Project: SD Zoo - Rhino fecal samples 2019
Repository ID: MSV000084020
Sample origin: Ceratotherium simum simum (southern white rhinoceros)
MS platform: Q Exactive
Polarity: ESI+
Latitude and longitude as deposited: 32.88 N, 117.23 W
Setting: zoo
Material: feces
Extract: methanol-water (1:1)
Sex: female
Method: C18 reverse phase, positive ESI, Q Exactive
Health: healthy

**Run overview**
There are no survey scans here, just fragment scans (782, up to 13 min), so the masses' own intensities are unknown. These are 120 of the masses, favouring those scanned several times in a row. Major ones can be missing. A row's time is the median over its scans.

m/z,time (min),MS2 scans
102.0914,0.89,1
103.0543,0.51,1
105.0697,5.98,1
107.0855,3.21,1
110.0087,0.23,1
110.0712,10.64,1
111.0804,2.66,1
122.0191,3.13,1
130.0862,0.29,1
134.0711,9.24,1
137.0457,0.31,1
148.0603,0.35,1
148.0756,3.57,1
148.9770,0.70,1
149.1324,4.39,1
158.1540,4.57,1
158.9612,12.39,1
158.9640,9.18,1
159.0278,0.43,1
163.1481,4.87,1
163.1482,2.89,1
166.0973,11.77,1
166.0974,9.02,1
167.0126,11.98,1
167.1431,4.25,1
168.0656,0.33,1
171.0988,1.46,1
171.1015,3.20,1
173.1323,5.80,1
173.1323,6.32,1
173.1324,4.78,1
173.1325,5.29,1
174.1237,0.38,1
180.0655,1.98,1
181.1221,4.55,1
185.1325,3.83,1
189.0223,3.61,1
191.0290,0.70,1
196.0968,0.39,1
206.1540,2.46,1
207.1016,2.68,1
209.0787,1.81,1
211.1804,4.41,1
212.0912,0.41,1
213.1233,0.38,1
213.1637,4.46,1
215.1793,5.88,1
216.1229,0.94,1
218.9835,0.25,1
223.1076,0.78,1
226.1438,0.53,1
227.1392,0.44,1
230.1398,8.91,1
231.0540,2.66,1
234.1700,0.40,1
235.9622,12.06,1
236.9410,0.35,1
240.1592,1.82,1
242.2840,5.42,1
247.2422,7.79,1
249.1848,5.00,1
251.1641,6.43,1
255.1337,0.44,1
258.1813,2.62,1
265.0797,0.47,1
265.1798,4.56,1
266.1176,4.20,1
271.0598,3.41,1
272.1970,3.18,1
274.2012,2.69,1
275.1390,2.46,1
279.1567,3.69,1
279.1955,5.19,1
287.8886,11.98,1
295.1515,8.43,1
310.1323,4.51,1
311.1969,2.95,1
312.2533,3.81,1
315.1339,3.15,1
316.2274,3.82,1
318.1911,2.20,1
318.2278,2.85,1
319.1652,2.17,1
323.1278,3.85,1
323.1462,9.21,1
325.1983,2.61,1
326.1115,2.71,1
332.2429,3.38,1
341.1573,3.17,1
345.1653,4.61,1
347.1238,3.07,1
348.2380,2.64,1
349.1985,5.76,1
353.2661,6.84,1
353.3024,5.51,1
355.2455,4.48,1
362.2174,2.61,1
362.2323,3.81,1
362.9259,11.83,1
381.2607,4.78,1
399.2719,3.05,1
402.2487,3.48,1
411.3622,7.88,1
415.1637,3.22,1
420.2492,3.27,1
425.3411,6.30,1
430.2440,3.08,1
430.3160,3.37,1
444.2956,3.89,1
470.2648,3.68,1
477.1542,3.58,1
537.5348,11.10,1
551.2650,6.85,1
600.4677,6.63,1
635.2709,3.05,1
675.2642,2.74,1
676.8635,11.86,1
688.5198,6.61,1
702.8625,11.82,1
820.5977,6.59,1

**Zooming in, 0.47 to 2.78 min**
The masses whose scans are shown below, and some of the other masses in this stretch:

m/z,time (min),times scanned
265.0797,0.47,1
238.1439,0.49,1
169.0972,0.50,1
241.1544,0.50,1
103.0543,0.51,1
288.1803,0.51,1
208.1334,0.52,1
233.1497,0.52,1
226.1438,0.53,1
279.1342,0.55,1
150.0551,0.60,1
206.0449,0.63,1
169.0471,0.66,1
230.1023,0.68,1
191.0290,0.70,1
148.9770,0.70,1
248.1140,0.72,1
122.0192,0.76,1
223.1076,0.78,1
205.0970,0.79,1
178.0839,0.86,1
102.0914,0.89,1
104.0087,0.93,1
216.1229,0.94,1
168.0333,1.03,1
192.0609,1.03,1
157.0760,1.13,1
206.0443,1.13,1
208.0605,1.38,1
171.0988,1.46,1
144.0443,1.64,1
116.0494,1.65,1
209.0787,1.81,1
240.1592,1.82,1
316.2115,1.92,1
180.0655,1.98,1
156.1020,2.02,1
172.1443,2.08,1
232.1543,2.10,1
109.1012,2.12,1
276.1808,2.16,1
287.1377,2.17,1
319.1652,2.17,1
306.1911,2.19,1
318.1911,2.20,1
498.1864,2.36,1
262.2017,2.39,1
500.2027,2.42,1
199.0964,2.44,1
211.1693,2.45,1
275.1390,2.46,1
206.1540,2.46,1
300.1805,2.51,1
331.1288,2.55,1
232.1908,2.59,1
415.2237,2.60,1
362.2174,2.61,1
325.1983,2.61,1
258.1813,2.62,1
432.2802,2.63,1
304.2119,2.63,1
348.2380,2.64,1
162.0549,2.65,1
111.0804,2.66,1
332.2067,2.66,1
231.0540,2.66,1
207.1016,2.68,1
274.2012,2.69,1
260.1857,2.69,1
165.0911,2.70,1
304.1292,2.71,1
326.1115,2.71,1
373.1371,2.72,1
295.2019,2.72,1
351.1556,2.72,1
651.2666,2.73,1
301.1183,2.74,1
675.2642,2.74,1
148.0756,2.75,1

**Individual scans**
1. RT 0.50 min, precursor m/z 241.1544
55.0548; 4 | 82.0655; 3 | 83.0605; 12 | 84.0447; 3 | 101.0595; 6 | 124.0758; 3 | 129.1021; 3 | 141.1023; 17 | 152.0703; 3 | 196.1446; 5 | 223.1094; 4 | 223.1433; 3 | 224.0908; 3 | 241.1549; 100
The ion is C12H21N2O3+.
Peak assignments:
- m/z 55.0548 C4H7+ (C8H14N2O3 lost)
- m/z 82.0655 C5H8N+ (C7H13NO3 lost)
- m/z 83.0605 C4H7N2+ (C8H14O3 lost)
- m/z 84.0447 C4H6NO+ (C8H15NO2 lost)
- m/z 101.0595 C5H9O2+ (C7H12N2O lost)
- m/z 124.0758 C7H10NO+ (C5H11NO2 lost)
- m/z 129.1021 C6H13N2O+ (C6H8O2 lost)
- m/z 141.1023 C7H13N2O+ (C5H8O2 lost)
- m/z 152.0703 C8H10NO2+ (C4H11NO lost)
- m/z 223.1433 C12H19N2O2+ (H2O lost)
- m/z 241.1549 precursor

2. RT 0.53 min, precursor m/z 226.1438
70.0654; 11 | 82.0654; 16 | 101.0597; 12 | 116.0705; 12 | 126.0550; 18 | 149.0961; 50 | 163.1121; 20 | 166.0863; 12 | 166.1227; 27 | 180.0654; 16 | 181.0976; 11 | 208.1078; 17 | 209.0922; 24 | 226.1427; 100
The ion is C12H20NO3+.
Peak assignments:
- m/z 70.0654 C4H8N+ (C8H12O3 lost)
- m/z 82.0654 C5H8N+ (C7H12O3 lost)
- m/z 101.0597 C5H9O2+ (C7H11NO lost)
- m/z 116.0705 C5H10NO2+ (C7H10O lost)
- m/z 126.0550 C6H8NO2+ (C6H12O lost)
- m/z 149.0961 C10H13O+ (C2H7NO2 lost)
- m/z 163.1121 C11H15O+ (CH5NO2 lost)
- m/z 166.0863 C9H12NO2+ (C3H8O lost)
- m/z 166.1227 C10H16NO+ (C2H4O2 lost)
- m/z 226.1427 precursor

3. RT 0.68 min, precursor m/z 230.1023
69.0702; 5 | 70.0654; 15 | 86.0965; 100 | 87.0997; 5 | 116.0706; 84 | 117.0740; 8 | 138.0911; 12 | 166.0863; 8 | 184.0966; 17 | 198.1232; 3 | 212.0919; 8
The ion is C10H16NO5+. Class: Carboxylic acids and derivatives.
Peak assignments:
- m/z 69.0702 C5H9+ (C5H7NO5 lost)
- m/z 70.0654 C4H8N+ (C6H8O5 lost)
- m/z 86.0965 C5H12N+ (C5H4O5 lost)
- m/z 116.0706 C5H10NO2+ (C5H6O3 lost)
- m/z 138.0911 C8H12NO+ (C2H4O4 lost)
- m/z 166.0863 C9H12NO2+ (CH2O2 + H2O lost)
- m/z 184.0966 C9H14NO3+ (CH2O2 lost)
- m/z 212.0919 C10H14NO4+ (H2O lost)

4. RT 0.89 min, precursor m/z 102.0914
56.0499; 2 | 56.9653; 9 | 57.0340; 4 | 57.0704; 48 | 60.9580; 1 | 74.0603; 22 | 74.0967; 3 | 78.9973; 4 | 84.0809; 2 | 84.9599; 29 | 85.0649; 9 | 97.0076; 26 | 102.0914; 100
The ion is C5H12NO+.
Peak assignments:
- m/z 57.0340 C3H5O+ (C2H7N lost)
- m/z 57.0704 C4H9+ (CH3NO lost)
- m/z 74.0603 C3H8NO+ (C2H4 lost)
- m/z 74.0967 C4H12N+ (CO lost)
- m/z 84.0809 C5H10N+ (H2O lost)
- m/z 85.0649 C5H9O+ (NH3 lost)
- m/z 102.0914 precursor

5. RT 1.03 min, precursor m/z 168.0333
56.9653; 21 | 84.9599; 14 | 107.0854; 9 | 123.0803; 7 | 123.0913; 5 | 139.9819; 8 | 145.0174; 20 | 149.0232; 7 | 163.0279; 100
No annotation.

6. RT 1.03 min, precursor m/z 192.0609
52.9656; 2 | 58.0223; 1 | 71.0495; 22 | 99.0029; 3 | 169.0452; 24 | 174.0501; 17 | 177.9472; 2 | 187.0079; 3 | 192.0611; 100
Precursor loses H2O to 174.0501.

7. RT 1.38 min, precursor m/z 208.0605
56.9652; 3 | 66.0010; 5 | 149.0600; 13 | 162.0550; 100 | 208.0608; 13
Likely formula C10H9NO4 ([M+H]+, ion C10H10NO4+).
Peak assignments:
- m/z 149.0600 C9H9O2+ (CHNO2 lost)
- m/z 162.0550 C9H8NO2+ (CH2O2 lost)
- m/z 208.0608 precursor
Chance of each structure for C10H9NO4 [M+H]+:
- 6,8-dihydroxy-3,4-dihydroisoquinoline-3-carboxylic acid, O=C(O)C1Cc2cc(O)cc(O)c2C=N1 (11%)
- none of these (89%)

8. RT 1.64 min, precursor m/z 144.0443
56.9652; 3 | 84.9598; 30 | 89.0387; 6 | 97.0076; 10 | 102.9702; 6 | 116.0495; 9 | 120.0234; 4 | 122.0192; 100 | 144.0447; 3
Best ion formula, uncertain: C9H6NO+. This ion alone may not settle the call. Some main peaks are unassigned, so the spectrum may be mixed.

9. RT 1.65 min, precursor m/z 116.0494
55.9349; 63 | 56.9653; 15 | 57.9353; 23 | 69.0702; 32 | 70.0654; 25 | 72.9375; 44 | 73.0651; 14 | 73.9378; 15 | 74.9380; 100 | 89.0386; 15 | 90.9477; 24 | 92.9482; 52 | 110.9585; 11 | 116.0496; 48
Precursor loses HCN to 89.0386. Low-mass fragments fit 89.0386 C7H5+.

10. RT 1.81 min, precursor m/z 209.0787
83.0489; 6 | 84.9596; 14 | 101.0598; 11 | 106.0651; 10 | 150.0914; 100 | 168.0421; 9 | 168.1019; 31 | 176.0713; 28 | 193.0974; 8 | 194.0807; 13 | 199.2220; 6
Low-mass fragments fit 106.0651 C7H8N+, 101.0598 C5H9O2+, 83.0489 C5H7O+.

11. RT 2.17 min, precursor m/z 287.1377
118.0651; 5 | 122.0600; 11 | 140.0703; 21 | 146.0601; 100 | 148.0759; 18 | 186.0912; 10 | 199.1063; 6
Low-mass fragments fit 140.0703 C7H10NO2+, 122.0600 C7H8NO+, 118.0651 C8H8N+.

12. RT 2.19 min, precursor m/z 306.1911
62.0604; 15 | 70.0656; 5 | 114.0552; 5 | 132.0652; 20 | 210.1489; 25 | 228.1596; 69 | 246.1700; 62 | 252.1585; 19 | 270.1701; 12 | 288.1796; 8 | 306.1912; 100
Likely formula C14H27NO6 ([M+H]+, ion C14H28NO6+).
Peak assignments:
- m/z 62.0604 C2H8NO+
- m/z 70.0656 C4H8N+
- m/z 114.0552 C5H8NO2+ (C9H20O4 lost)
- m/z 132.0652 C5H10NO3+ (C9H18O3 lost)
- m/z 210.1489 C12H20NO2+
- m/z 228.1596 C12H22NO3+ (C2H6O3 lost)
- m/z 246.1700 C12H24NO4+ (C2H4O2 lost)
- m/z 252.1585 C14H22NO3+ (3 H2O lost)
- m/z 270.1701 C14H24NO4+ (2 H2O lost)
- m/z 306.1912 precursor

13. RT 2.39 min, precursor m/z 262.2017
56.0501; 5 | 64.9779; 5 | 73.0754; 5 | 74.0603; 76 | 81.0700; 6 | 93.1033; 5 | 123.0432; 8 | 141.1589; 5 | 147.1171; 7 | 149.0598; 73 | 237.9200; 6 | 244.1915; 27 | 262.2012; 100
Likely formula C13H27NO4 ([M+H]+, ion C13H28NO4+). This scan alone may not settle the call.
Peak assignments:
- m/z 56.0501 C3H6N+
- m/z 74.0603 C3H8NO+ (C10H20O3 lost)
- m/z 81.0700 C6H9+
- m/z 123.0432 C7H7O2+
- m/z 147.1171 C11H15+
- m/z 244.1915 C13H26NO3+ (H2O lost)
- m/z 262.2012 precursor

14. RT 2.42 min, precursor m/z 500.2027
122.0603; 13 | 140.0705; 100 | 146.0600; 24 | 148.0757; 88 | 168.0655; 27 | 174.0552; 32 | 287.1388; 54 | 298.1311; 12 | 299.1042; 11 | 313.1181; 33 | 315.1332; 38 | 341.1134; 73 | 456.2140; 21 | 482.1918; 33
Precursor loses H2O to 482.1918, CO2 to 456.2140. Formula candidates: C25H30N3O8+, score 0.85. Top candidate: [M+H]+ of C25H29N3O8. Assuming C25H30N3O8+: assigned product ions: 482.1918 C25H28N3O7+, 456.2140 C24H30N3O6+, 341.1134 C18H17N2O5+, 315.1332 C17H19N2O4+, 313.1181 C17H17N2O4+, 287.1388 C16H19N2O3+, 174.0552 C10H8NO2+, 168.0655 C8H10NO3+, 148.0757 C9H10NO+, 146.0600 C9H8NO+, 140.0705 C7H10NO2+, 122.0603 C7H8NO+.

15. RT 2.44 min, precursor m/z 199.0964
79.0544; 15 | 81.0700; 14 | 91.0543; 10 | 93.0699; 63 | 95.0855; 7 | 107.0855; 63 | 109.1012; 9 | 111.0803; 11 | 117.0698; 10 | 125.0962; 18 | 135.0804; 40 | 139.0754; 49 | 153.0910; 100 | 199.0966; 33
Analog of Hydroxyphenyllactic acid (O=C(O)C(O)Cc1ccc(O)cc1); mass difference +16.0313, +CH4. That gives C10H14O4 ([M+H]+). Treat the relationship as a lead only.
Peak assignments:
- m/z 79.0544 C6H7+ (C4H8O4 lost)
- m/z 81.0700 C6H9+ (C4H6O4 lost)
- m/z 91.0543 C7H7+ (C3H8O4 lost)
- m/z 93.0699 C7H9+ (C3H6O4 lost)
- m/z 95.0855 C7H11+ (C3H4O4 lost)
- m/z 107.0855 C8H11+ (C2H4O4 lost)
- m/z 109.1012 C8H13+ (C2H2O4 lost)
- m/z 111.0803 C7H11O+ (C3H4O3 lost)
- m/z 125.0962 C8H13O+ (C2H2O3 lost)
- m/z 135.0804 C9H11O+ (CH2O2 + H2O lost)
- m/z 139.0754 C8H11O2+ (C2H4O2 lost)
- m/z 153.0910 C9H13O2+ (CH2O2 lost)
- m/z 199.0966 precursor

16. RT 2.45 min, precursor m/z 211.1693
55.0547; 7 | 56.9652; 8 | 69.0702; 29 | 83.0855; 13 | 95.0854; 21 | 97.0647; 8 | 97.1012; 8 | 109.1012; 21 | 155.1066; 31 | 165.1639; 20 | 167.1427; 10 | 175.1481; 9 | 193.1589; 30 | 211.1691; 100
Likely formula C13H22O2 ([M+H]+, ion C13H23O2+).
Peak assignments:
- m/z 55.0547 C4H7+ (C9H16O2 lost)
- m/z 69.0702 C5H9+ (C8H14O2 lost)
- m/z 83.0855 C6H11+ (C7H12O2 lost)
- m/z 95.0854 C7H11+ (C6H12O2 lost)
- m/z 97.0647 C6H9O+ (C7H14O lost)
- m/z 97.1012 C7H13+ (C6H10O2 lost)
- m/z 109.1012 C8H13+ (C5H10O2 lost)
- m/z 155.1066 C9H15O2+ (C4H8 lost)
- m/z 165.1639 C12H21+ (CH2O2 lost)
- m/z 167.1427 C11H19O+ (C2H4O lost)
- m/z 175.1481 C13H19+ (2 H2O lost)
- m/z 193.1589 C13H21O+ (H2O lost)
- m/z 211.1691 precursor

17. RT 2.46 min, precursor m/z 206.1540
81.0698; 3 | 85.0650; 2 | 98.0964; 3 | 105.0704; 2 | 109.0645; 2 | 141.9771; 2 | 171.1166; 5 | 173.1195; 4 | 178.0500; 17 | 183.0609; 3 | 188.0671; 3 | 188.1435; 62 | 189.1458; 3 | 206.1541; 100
The ion is C13H20NO+.
Peak assignments:
- m/z 81.0698 C6H9+ (C7H11NO lost)
- m/z 98.0964 C6H12N+ (C7H8O lost)
- m/z 171.1166 C13H15+ (H2O + NH3 lost)
- m/z 188.1435 C13H18N+ (H2O lost)
- m/z 206.1541 precursor

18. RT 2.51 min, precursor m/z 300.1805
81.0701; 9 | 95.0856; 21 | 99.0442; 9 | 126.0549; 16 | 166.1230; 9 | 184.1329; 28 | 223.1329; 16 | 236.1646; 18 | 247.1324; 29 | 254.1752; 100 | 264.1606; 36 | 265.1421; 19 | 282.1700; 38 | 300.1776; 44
The ion is C15H26NO5+.
Peak assignments:
- m/z 81.0701 C6H9+
- m/z 95.0856 C7H11+
- m/z 99.0442 C5H7O2+
- m/z 126.0549 C6H8NO2+ (C9H18O3 lost)
- m/z 166.1230 C10H16NO+ (C5H10O4 lost)
- m/z 184.1329 C10H18NO2+ (C5H8O3 lost)
- m/z 223.1329 C13H19O3+ (C2H7NO2 lost)
- m/z 236.1646 C14H22NO2+ (CH2O2 + H2O lost)
- m/z 247.1324 C15H19O3+ (2 H2O + NH3 lost)
- m/z 254.1752 C14H24NO3+ (CH2O2 lost)
- m/z 282.1700 C15H24NO4+ (H2O lost)
- m/z 300.1776 precursor

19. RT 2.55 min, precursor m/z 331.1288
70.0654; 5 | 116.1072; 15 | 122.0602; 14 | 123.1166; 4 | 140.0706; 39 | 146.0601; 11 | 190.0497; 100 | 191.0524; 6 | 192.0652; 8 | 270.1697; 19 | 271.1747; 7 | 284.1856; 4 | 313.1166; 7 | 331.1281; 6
Best formula C17H18N2O5 as [M+H]+; not identified further.
Peak assignments:
- m/z 70.0654 C4H8N+
- m/z 122.0602 C7H8NO+
- m/z 123.1166 C9H15+
- m/z 140.0706 C7H10NO2+ (C10H9NO3 lost)
- m/z 146.0601 C9H8NO+ (C8H11NO4 lost)
- m/z 190.0497 C10H8NO3+ (C7H11NO2 lost)
- m/z 192.0652 C10H10NO3+ (C7H9NO2 lost)
- m/z 331.1281 precursor

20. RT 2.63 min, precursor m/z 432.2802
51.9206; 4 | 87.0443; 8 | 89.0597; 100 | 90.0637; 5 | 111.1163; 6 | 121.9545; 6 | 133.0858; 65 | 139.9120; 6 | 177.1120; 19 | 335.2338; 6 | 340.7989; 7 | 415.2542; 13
Likely Nonaethylene glycol, OCCOCCOCCOCCOCCOCCOCCOCCOCCO (C18H38O10, [M+NH4]+). Class: Organooxygen compounds.
Peak assignments:
- m/z 87.0443 C4H7O2+
- m/z 89.0597 C4H9O2+ from *CCOCCO
- m/z 111.1163 C8H15+
- m/z 133.0858 C6H13O3+ from *CCOCCOCCO
- m/z 177.1120 C8H17O4+ from *CCOCCOCCOCCO
- m/z 415.2542 C18H39O10+ (NH3 lost)
Chance of each structure for C18H38O10 [M+NH4]+:
- Nonaethylene glycol, OCCOCCOCCOCCOCCOCCOCCOCCOCCO (86%)
- none of these (14%)

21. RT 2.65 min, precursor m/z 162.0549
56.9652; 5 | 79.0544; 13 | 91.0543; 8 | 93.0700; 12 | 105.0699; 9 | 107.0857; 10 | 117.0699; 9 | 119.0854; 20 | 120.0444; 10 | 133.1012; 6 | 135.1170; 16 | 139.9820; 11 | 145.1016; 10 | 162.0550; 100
Best ion formula, uncertain: C9H8NO2+.

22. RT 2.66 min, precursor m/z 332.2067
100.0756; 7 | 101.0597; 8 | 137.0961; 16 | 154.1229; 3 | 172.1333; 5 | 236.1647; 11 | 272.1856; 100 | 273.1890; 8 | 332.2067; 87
Likely formula C16H29NO6 ([M+H]+, ion C16H30NO6+).
Peak assignments:
- m/z 100.0756 C5H10NO+
- m/z 101.0597 C5H9O2+
- m/z 137.0961 C9H13O+ (C7H17NO5 lost)
- m/z 172.1333 C9H18NO2+ (C7H12O4 lost)
- m/z 236.1647 C14H22NO2+
- m/z 272.1856 C14H26NO4+ (C2H4O2 lost)
- m/z 332.2067 precursor

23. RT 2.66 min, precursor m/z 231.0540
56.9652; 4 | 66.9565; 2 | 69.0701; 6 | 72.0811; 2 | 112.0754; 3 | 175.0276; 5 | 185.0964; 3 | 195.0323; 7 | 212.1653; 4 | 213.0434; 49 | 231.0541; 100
Reads as metal adduct ion. This scan alone may not settle the call.

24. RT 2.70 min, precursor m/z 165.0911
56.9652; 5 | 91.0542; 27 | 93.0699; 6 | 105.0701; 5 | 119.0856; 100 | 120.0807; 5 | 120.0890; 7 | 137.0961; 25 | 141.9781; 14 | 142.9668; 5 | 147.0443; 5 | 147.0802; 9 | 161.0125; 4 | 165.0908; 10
Likely formula C10H12O2 ([M+H]+, ion C10H13O2+).
Peak assignments:
- m/z 91.0542 C7H7+ (C3H6O2 lost)
- m/z 93.0699 C7H9+ (C3H4O2 lost)
- m/z 105.0701 C8H9+ (C2H4O2 lost)
- m/z 119.0856 C9H11+ (CH2O2 lost)
- m/z 137.0961 C9H13O+ (CO lost)
- m/z 147.0802 C10H11O+ (H2O lost)
- m/z 165.0908 precursor

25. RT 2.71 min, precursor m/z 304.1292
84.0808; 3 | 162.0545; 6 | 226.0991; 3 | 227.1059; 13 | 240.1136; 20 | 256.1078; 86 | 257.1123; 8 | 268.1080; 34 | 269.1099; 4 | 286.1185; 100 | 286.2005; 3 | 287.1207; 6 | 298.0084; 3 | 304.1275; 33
Best ion formula, uncertain: C15H18N3O4+.
Peak assignments:
- m/z 162.0545 C9H8NO2+ (C6H10N2O2 lost)
- m/z 240.1136 C14H14N3O+ (CH2O2 + H2O lost)
- m/z 256.1078 C14H14N3O2+ (CH4O2 lost)
- m/z 268.1080 C15H14N3O2+ (2 H2O lost)
- m/z 286.1185 C15H16N3O3+ (H2O lost)
- m/z 304.1275 precursor

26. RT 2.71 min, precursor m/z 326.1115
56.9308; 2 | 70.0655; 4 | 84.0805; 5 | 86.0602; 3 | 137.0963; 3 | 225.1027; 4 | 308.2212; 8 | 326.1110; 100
Best ion formula, uncertain: C15H17N3NaO4+. This ion alone may not settle the call.
Peak assignments:
- m/z 70.0655 C4H8N+
- m/z 84.0805 C5H10N+
- m/z 86.0602 C4H8NO+
- m/z 137.0963 C9H13O+ (C6H4N3NaO3 lost)
- m/z 225.1027 C14H13N2O+ (CH4NNaO3 lost)
- m/z 326.1110 precursor

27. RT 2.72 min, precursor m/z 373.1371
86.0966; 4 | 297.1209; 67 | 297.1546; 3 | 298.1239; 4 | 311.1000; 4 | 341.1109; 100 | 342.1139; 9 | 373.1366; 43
Likely formula C17H22N2O6 ([M+Na]+, ion C17H22N2NaO6+). This ion alone may not settle the call.
Peak assignments:
- m/z 86.0966 C5H12N+
- m/z 297.1209 C15H18N2NaO3+ (C2H4O3 lost)
- m/z 311.1000 C15H16N2NaO4+ (C2H6O2 lost)
- m/z 341.1109 C16H18N2NaO5+ (CH4O lost)
- m/z 373.1366 precursor

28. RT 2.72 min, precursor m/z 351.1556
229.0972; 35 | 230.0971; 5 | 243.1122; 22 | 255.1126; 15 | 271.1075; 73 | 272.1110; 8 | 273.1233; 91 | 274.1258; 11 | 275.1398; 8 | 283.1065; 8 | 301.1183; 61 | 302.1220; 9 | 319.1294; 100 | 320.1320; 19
Comes out with scan 27, and the two masses fit one molecule, C17H22N2O6, as [M+Na]+ there and [M+H]+ here. So this ion is probably C17H23N2O6+.
Peak assignments:
- m/z 229.0972 C13H13N2O2+ (C4H10O4 lost)
- m/z 243.1122 C14H15N2O2+ (C3H8O4 lost)
- m/z 255.1126 C15H15N2O2+
- m/z 271.1075 C15H15N2O3+
- m/z 273.1233 C15H17N2O3+ (C2H6O3 lost)
- m/z 275.1398 C15H19N2O3+ (C2H4O3 lost)
- m/z 301.1183 C16H17N2O4+
- m/z 319.1294 C16H19N2O5+ (CH4O lost)

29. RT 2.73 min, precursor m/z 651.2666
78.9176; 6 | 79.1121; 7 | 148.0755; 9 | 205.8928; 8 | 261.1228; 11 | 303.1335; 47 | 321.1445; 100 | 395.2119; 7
Best ion formula, uncertain: C33H39N4O10+.
Peak assignments:
- m/z 148.0755 C9H10NO+
- m/z 261.1228 C14H17N2O3+
- m/z 303.1335 C16H19N2O4+
- m/z 321.1445 C16H21N2O5+
- m/z 395.2119 C27H27N2O+

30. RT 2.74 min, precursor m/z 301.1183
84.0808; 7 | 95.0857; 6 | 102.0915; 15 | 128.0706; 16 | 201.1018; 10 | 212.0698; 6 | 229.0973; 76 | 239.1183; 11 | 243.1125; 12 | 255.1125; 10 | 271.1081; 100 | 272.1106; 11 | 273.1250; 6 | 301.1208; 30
Best ion formula, uncertain: C16H17N2O4+. This ion alone may not settle the call.
Peak assignments:
- m/z 84.0808 C5H10N+
- m/z 95.0857 C7H11+
- m/z 128.0706 C6H10NO2+ (C10H7NO2 lost)
- m/z 201.1018 C12H13N2O+ (C4H4O3 lost)
- m/z 212.0698 C13H10NO2+ (C3H7NO2 lost)
- m/z 229.0973 C13H13N2O2+ (C3H4O2 lost)
- m/z 239.1183 C15H15N2O+ (CH2O3 lost)
- m/z 243.1125 C14H15N2O2+ (C2H2O2 lost)
- m/z 255.1125 C15H15N2O2+ (CH2O2 lost)
- m/z 271.1081 C15H15N2O3+ (CH2O lost)
- m/z 301.1208 precursor

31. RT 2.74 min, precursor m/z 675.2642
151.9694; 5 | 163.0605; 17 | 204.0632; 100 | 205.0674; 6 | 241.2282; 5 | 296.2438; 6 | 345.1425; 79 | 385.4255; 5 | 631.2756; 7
Low-mass fragments fit 163.0605 C6H11O5+. Possible markers: 163.0605 (hexose oxonium).

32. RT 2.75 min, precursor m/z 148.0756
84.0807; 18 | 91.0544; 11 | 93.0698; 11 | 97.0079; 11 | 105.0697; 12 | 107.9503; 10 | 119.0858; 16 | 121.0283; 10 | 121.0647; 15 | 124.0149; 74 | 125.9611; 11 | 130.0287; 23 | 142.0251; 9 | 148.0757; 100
Best ion formula, uncertain: C9H10NO+.

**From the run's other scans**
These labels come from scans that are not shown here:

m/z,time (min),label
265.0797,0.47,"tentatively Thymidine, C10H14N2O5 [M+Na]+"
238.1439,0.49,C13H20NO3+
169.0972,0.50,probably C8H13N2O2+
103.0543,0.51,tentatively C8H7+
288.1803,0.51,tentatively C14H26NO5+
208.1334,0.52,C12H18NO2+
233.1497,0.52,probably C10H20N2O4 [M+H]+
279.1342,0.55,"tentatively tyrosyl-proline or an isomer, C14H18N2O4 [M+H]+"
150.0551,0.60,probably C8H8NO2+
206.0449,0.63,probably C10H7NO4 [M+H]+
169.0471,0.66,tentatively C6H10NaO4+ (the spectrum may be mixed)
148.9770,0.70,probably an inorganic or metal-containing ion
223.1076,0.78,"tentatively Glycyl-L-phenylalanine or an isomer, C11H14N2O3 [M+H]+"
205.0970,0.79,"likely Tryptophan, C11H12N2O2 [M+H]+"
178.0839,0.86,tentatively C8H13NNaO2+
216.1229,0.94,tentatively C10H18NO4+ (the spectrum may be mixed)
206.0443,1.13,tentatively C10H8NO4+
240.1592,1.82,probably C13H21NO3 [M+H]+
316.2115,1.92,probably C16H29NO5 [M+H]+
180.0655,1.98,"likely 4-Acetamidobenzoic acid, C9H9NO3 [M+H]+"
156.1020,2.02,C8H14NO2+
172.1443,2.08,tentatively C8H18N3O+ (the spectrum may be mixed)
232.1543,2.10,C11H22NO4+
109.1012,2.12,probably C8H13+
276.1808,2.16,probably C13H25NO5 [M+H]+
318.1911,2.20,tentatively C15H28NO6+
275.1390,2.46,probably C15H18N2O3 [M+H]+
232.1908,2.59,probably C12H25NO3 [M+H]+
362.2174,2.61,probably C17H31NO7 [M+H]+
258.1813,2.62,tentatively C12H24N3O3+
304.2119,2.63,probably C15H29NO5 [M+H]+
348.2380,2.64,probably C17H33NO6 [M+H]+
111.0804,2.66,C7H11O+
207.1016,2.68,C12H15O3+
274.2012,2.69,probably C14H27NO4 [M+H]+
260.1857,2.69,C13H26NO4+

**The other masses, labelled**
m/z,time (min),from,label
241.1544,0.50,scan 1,C12H21N2O3+
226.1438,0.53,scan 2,C12H20NO3+
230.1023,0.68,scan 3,C10H16NO5+
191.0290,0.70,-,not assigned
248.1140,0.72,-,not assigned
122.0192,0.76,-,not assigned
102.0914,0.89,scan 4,C5H12NO+
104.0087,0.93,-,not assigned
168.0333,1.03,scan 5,not assigned
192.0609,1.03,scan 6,not assigned
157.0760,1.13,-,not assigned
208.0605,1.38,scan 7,probably C10H9NO4 [M+H]+
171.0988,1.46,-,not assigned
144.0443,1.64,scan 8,tentatively C9H6NO+ (the spectrum may be mixed)
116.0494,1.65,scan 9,not assigned
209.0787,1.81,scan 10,not assigned
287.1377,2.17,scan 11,not assigned
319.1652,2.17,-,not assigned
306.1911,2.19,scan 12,probably C14H27NO6 [M+H]+
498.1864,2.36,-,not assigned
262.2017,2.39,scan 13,probably C13H27NO4 [M+H]+
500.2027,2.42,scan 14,not assigned
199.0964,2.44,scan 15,probably C10H14O4 [M+H]+
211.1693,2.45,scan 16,probably C13H22O2 [M+H]+
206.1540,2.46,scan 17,C13H20NO+
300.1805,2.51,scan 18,C15H26NO5+
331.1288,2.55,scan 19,probably C17H18N2O5 [M+H]+
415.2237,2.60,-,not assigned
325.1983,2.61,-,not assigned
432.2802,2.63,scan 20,"likely Nonaethylene glycol, C18H38O10 [M+NH4]+, usually a lab contaminant"
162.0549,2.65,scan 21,tentatively C9H8NO2+
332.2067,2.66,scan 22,probably C16H29NO6 [M+H]+
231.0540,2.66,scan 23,probably a metal adduct ion
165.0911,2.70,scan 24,probably C10H12O2 [M+H]+
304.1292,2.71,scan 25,tentatively C15H18N3O4+
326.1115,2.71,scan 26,tentatively C15H17N3NaO4+
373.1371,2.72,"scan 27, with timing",probably [M+Na]+ of the molecule that gives 351.1556 (C17H22N2O6)
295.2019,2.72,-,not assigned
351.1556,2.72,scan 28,probably C17H22N2O6 [M+H]+
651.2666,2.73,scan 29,tentatively C33H39N4O10+
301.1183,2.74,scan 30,tentatively C16H17N2O4+
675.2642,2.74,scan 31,not assigned
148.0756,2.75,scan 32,tentatively C9H10NO+

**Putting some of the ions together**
- At 2.72 min, 2 masses probably come from one molecule, C17H22N2O6: 351.1556 [M+H]+ and 373.1371 [M+Na]+.